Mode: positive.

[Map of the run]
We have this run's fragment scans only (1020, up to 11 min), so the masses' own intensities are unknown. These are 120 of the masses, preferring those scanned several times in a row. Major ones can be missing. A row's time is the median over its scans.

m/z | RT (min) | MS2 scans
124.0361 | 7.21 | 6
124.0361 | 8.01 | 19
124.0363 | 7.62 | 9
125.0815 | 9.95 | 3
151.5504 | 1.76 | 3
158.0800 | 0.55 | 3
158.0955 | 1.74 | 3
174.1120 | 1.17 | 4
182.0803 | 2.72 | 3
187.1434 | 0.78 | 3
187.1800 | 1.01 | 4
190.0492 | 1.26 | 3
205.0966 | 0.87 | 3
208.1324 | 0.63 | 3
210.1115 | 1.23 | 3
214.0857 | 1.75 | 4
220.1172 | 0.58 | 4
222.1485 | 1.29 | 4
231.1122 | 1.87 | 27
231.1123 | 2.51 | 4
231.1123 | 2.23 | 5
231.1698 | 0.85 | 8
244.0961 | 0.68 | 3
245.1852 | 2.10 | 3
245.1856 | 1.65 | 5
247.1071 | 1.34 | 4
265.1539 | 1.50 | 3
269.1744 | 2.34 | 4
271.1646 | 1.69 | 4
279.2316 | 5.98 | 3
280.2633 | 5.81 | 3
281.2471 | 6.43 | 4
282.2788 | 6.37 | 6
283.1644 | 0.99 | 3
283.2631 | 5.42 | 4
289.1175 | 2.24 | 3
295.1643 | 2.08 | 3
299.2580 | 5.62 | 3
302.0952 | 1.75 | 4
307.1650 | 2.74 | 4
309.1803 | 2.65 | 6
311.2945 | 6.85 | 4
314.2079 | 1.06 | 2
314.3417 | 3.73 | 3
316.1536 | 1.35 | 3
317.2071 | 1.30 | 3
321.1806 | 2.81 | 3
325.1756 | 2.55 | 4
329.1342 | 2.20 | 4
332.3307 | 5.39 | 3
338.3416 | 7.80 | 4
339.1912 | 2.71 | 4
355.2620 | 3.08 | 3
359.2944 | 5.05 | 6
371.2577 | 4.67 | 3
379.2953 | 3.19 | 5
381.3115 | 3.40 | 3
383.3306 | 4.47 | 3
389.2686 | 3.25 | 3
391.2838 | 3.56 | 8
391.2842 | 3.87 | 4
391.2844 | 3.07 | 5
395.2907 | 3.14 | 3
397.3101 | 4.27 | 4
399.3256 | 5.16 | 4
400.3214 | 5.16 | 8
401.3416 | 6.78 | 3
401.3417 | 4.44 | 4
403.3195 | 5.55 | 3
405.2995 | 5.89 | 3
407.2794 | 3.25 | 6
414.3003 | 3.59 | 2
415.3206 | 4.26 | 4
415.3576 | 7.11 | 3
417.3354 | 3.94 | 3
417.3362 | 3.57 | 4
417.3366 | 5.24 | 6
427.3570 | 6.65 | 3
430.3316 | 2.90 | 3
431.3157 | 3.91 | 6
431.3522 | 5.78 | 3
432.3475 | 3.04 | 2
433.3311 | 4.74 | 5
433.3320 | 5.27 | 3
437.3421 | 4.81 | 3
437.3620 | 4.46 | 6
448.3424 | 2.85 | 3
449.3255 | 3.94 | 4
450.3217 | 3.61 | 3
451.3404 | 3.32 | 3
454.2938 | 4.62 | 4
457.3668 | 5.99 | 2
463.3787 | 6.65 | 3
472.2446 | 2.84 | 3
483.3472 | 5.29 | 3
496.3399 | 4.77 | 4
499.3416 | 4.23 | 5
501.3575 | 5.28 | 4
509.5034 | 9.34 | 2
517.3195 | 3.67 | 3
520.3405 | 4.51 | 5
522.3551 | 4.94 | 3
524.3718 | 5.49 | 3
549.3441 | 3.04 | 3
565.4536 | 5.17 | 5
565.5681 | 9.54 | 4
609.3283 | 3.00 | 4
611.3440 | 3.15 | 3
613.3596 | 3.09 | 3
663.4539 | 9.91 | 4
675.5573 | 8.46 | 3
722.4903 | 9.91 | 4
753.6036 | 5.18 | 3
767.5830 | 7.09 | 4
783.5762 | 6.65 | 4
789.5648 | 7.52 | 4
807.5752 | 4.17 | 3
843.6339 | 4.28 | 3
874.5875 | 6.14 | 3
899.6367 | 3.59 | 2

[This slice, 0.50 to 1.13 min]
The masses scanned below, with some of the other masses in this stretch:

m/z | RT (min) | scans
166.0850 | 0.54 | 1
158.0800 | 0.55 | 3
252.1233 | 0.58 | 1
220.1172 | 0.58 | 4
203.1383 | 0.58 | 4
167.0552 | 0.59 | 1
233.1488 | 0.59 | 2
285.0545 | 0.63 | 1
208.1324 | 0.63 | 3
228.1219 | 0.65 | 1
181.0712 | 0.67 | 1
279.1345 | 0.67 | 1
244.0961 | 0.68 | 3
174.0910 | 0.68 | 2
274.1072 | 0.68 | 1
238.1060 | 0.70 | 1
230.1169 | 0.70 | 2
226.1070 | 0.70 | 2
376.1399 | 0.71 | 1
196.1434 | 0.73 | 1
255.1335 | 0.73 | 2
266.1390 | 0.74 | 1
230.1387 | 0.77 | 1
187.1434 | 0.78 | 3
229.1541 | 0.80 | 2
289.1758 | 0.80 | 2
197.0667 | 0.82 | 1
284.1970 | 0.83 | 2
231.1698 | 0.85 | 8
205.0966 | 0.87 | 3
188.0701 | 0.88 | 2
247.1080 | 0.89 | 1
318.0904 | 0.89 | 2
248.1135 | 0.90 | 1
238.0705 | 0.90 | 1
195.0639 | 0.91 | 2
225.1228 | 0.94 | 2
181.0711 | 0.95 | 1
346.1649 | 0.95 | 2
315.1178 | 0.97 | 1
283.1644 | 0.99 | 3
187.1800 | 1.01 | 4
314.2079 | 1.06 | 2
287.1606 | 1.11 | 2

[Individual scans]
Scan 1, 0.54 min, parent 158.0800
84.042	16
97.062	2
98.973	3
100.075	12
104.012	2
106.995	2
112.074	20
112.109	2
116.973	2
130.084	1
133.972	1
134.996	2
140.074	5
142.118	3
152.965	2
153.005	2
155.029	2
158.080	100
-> Neutral losses: CH2O2 to 112.074. The ion is C7H12NO3+. A better scan would help confirm this.

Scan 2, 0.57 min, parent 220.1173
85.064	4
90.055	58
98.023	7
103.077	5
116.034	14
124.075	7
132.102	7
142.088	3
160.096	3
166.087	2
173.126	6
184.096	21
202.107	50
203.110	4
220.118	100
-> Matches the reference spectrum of pantothenic acid. Formula C9H17NO5, ion [M+H]+, structure OC(=O)CCNC(=O)C(O)C(C)(C)CO. Regioisomers cannot be ruled out by MS2.

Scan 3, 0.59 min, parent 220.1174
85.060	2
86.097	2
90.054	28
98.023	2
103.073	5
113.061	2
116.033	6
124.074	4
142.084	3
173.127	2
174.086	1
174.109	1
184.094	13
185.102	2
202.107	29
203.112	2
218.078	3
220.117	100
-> C9H17NO5, seen as [M+H]+. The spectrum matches pantothenic acid, CC(C)(CO)C(O)C(=O)NCCC(=O)O (MSI level 2).

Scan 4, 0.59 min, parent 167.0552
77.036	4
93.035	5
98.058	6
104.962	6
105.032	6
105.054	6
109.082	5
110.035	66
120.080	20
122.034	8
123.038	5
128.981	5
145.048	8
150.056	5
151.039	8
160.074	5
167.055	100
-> Neutral losses: CH3NO to 122.034. Fragments with one fitting formula: 122.034 C5H4N3O+, 105.054 C4H9O3+.

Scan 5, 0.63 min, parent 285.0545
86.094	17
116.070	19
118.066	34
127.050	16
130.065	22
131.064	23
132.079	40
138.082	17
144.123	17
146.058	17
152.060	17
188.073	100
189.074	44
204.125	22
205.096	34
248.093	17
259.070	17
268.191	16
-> Fragments with one fitting formula: 130.065 C9H8N+, 127.050 C5H7N2O2+, 116.070 C5H10NO2+. Commonly read as 130.065 (indole methylene), though other structures fit.

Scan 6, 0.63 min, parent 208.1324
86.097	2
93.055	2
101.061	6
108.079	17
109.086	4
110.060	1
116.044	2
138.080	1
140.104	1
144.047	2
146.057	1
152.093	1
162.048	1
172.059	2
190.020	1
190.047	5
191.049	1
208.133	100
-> Best ion formula, uncertain: C12H18NO2+.

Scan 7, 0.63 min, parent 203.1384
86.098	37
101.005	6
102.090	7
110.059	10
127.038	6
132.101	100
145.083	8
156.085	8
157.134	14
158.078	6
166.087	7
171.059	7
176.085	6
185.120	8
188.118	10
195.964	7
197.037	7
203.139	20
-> C9H19N2O3+; most likely C9H18N2O3 as [M+H]+. No structure assigned. Confidence 0.98.

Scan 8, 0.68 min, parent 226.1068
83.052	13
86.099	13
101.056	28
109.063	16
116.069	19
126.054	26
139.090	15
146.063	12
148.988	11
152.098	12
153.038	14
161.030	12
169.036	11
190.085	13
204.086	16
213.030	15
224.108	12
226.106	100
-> Neutral losses: 2 H2O to 190.085. Best ion formula, uncertain: C11H16NO4+.

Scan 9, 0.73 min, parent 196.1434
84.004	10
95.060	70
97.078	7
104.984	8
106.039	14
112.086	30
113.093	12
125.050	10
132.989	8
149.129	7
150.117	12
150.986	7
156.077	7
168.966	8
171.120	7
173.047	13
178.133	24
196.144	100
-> Neutral losses: H2O to 178.133. C10H18N3O+; most likely C10H17N3O as [M+H]+. No structure assigned. Confidence 0.78.

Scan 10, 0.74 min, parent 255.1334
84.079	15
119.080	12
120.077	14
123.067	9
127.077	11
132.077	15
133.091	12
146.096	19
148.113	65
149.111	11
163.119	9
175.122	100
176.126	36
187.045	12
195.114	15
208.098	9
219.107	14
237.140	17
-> Likely pyrraline, NC(CCCCn1c(C=O)ccc1CO)C(=O)O or a close isomer (C12H18N2O4, [M+H]+).

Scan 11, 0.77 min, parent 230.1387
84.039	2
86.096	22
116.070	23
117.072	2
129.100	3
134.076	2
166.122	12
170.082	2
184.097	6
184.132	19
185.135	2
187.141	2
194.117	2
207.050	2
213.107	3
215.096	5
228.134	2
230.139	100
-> Neutral losses: CH2O2 to 184.132, C2H6O to 184.097, CH2O2 + H2O to 166.122. C11H20NO4+; most likely C11H19NO4 as [M+H]+. No structure assigned. Confidence 0.76.

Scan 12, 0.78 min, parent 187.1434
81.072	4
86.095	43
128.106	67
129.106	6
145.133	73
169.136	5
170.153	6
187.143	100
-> Neutral losses: C2H2O to 145.133. Tentatively N-(5-acetamidopentyl)acetamide, CC(=O)NCCCCCNC(C)=O (C9H18N2O2, [M+H]+). A better scan would help confirm this. Confidence 0.57.
Candidates for C9H18N2O2 [M+H]+, with the chance of each:
N-(5-acetamidopentyl)acetamide, CC(=O)NCCCCCNC(C)=O (0.57)
something else (0.43)

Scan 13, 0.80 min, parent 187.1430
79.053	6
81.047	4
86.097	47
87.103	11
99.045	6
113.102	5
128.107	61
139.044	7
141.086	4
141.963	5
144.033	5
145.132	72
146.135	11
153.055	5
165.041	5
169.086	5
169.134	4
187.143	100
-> Neutral losses: C2H2O to 145.132. Tentatively N-(5-acetamidopentyl)acetamide, CC(=O)NCCCCCNC(C)=O (C9H18N2O2, [M+H]+). A better scan would help confirm this. Confidence 0.56.
Candidates for C9H18N2O2 [M+H]+, with the chance of each:
N-(5-acetamidopentyl)acetamide, CC(=O)NCCCCCNC(C)=O (0.56)
something else (0.44)

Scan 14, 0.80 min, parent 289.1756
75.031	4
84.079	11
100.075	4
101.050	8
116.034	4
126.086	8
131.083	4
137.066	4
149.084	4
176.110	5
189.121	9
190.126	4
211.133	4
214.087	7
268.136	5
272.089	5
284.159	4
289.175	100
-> Fragments with one fitting formula: 116.034 C4H6NO3+.

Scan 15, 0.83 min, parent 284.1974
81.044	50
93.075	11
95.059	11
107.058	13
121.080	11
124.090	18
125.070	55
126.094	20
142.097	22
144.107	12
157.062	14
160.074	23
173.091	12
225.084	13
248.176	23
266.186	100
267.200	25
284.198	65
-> Neutral losses: H2O to 266.186, 2 H2O to 248.176. Fragments with one fitting formula: 173.091 C7H13N2O3+, 81.044 C4H5N2+. Tentative formulas, best first: C14H26N3O3+ 0.78. If right, neutral C14H25N3O3, [M+H]+.

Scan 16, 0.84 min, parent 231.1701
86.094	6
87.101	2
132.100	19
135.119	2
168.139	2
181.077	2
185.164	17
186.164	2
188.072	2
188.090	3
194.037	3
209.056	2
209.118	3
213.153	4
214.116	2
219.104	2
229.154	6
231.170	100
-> Neutral losses: CH2O2 to 185.164. C11H23N2O3+; most likely C11H22N2O3 as [M+H]+. No structure assigned.

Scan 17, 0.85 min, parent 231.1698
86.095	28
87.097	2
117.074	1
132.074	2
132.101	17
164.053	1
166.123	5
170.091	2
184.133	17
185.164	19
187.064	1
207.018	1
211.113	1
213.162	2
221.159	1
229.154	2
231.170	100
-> Neutral losses: CH2O2 to 185.164. C11H23N2O3+; most likely C11H22N2O3 as [M+H]+. No structure assigned. Confidence 0.86.
Candidates for C11H22N2O3 [M+H]+, with the chance of each:
Valylleucine, CC(C)CC(NC(=O)C(N)C(C)C)C(=O)O (0.10)
2-(5-aminopentanoylamino)-4-methylpentanoic acid, CC(C)CC(NC(=O)CCCCN)C(=O)O (0.07)
something else (0.83)

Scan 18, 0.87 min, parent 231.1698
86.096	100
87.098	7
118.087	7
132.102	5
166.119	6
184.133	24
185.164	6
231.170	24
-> C11H23N2O3+; most likely C11H22N2O3 as [M+H]+. No structure assigned. Confidence 0.96. Class: Carboxylic acids and derivatives.

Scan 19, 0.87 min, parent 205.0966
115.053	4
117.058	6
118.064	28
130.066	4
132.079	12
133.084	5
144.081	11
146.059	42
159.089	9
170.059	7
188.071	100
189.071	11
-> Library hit: Tryptophan; C11H12N2O2; [M+H]+; NC(Cc1c[nH]c2ccccc12)C(=O)O. Alternative with the same formula: O=C(O)CNCc1c[nH]c2ccccc12.

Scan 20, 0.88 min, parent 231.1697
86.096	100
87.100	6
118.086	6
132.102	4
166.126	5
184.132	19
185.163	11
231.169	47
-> Neutral losses: CH2O2 to 185.163. C11H23N2O3+; most likely C11H22N2O3 as [M+H]+. No structure assigned. Confidence 0.93. Class: Carboxylic acids and derivatives. A better scan would help confirm this.

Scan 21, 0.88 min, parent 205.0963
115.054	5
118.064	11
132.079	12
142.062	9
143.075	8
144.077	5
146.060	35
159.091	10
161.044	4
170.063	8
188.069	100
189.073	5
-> Neutral losses: NH3 to 188.069, CH2O2 to 159.091. [M+H]+ of C11H12N2O2, probably Tryptophan, NC(Cc1c[nH]c2ccccc12)C(=O)O. Confidence 0.79. Class: Indoles and derivatives. A better scan would help confirm this.
Candidates for C11H12N2O2 [M+H]+, with the chance of each:
Tryptophan, NC(Cc1c[nH]c2ccccc12)C(=O)O (0.79)
something else (0.21)

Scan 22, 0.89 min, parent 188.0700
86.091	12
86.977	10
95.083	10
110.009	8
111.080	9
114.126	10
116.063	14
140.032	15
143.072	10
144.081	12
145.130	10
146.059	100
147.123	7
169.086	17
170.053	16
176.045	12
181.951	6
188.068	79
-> Comes out with scan 19, and together they fit one molecule, C11H12N2O2, as [M+H]+ there and [M+H-NH3]+ here. Going by this scan only: Neutral losses: C2H2O to 146.059. Tentative formulas, best first: C11H10NO2+ 0.29. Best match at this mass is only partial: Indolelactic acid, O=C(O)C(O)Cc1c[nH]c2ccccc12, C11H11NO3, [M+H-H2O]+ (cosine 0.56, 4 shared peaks).

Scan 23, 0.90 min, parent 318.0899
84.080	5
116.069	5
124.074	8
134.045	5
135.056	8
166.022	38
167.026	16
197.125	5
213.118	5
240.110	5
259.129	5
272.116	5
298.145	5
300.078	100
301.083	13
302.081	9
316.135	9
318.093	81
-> Neutral losses: H2O to 300.078. Fragments with one fitting formula: 84.080 C5H10N+.

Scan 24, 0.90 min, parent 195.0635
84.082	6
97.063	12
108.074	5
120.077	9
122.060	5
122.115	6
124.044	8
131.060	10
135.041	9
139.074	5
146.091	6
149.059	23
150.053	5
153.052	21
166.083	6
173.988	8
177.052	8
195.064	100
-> Neutral losses: H2O to 177.052, C2H2O to 153.052, CH2O2 to 149.059, C2H4O2 to 135.041. Fragments with one fitting formula: 131.060 C8H7N2+, 122.060 C7H8NO+.

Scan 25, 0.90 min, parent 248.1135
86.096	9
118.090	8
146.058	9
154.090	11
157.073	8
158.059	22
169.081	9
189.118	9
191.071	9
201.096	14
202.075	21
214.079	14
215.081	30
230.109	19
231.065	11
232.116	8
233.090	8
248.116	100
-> Fragments with one fitting formula: 86.096 C5H12N+.

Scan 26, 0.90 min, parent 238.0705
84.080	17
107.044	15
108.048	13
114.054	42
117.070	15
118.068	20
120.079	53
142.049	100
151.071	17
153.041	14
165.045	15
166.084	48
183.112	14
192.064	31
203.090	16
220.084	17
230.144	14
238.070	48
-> Neutral losses: CH2O2 to 192.064. Best ion formula, uncertain: C11H12NO5+.

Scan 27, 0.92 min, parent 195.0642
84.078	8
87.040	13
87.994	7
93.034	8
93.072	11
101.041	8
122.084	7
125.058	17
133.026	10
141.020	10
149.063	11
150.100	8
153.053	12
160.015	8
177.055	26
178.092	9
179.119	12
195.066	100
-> Neutral losses: C2H2O to 153.053. Best ion formula, uncertain: C10H11O4+.

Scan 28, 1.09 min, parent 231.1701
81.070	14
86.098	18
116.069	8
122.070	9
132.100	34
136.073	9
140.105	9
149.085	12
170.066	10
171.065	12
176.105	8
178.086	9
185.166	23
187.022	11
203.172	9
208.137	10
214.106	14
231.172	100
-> Fragments with one fitting formula: 81.070 C6H9+.

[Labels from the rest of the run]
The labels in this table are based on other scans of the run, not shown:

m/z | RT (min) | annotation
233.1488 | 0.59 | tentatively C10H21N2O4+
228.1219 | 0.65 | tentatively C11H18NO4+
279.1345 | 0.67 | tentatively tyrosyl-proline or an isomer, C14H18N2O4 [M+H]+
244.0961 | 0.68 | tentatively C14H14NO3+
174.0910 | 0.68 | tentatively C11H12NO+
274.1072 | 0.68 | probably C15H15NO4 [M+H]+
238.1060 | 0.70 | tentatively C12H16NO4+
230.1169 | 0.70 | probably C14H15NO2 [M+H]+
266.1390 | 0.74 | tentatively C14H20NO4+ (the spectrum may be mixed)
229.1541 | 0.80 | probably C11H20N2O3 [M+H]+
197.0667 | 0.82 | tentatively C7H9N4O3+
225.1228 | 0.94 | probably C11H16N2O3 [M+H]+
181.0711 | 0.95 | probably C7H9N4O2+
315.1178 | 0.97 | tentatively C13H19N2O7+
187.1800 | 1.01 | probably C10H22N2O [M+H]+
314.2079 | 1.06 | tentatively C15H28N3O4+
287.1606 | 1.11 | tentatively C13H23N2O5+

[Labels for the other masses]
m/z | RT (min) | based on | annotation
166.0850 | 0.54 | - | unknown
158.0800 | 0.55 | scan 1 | probably C7H12NO3+
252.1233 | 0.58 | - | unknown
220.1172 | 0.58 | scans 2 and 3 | putatively pantothenic acid, C9H17NO5 [M+H]+
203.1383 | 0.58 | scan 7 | probably C9H18N2O3 [M+H]+
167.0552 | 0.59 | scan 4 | unknown
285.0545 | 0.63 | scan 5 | unknown
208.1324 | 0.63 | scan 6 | tentatively C12H18NO2+
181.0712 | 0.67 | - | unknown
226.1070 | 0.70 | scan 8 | tentatively C11H16NO4+
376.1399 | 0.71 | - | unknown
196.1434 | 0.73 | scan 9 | probably C10H17N3O [M+H]+
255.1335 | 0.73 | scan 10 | likely pyrraline or an isomer, C12H18N2O4 [M+H]+
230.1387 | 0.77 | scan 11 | probably C11H19NO4 [M+H]+
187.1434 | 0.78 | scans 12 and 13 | tentatively N-(5-acetamidopentyl)acetamide, C9H18N2O2 [M+H]+
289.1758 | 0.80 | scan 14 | unknown
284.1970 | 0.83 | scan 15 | unknown
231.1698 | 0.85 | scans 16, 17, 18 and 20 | probably C11H22N2O3 [M+H]+
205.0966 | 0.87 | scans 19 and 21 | putatively Tryptophan or an isomer, C11H12N2O2 [M+H]+
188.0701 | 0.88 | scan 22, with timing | probably [M+H-NH3]+ of the molecule that gives 205.0966 (putatively Tryptophan or an isomer)
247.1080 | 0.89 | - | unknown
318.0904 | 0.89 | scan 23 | unknown
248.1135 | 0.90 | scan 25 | unknown
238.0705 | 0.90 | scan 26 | tentatively C11H12NO5+
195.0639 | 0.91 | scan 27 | tentatively C10H11O4+
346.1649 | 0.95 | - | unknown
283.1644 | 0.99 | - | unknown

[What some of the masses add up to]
- At 0.87 min, 2 masses probably come from one molecule, putatively Tryptophan or an isomer (C11H12N2O2): 205.0966 [M+H]+ and 188.0701 [M+H-NH3]+.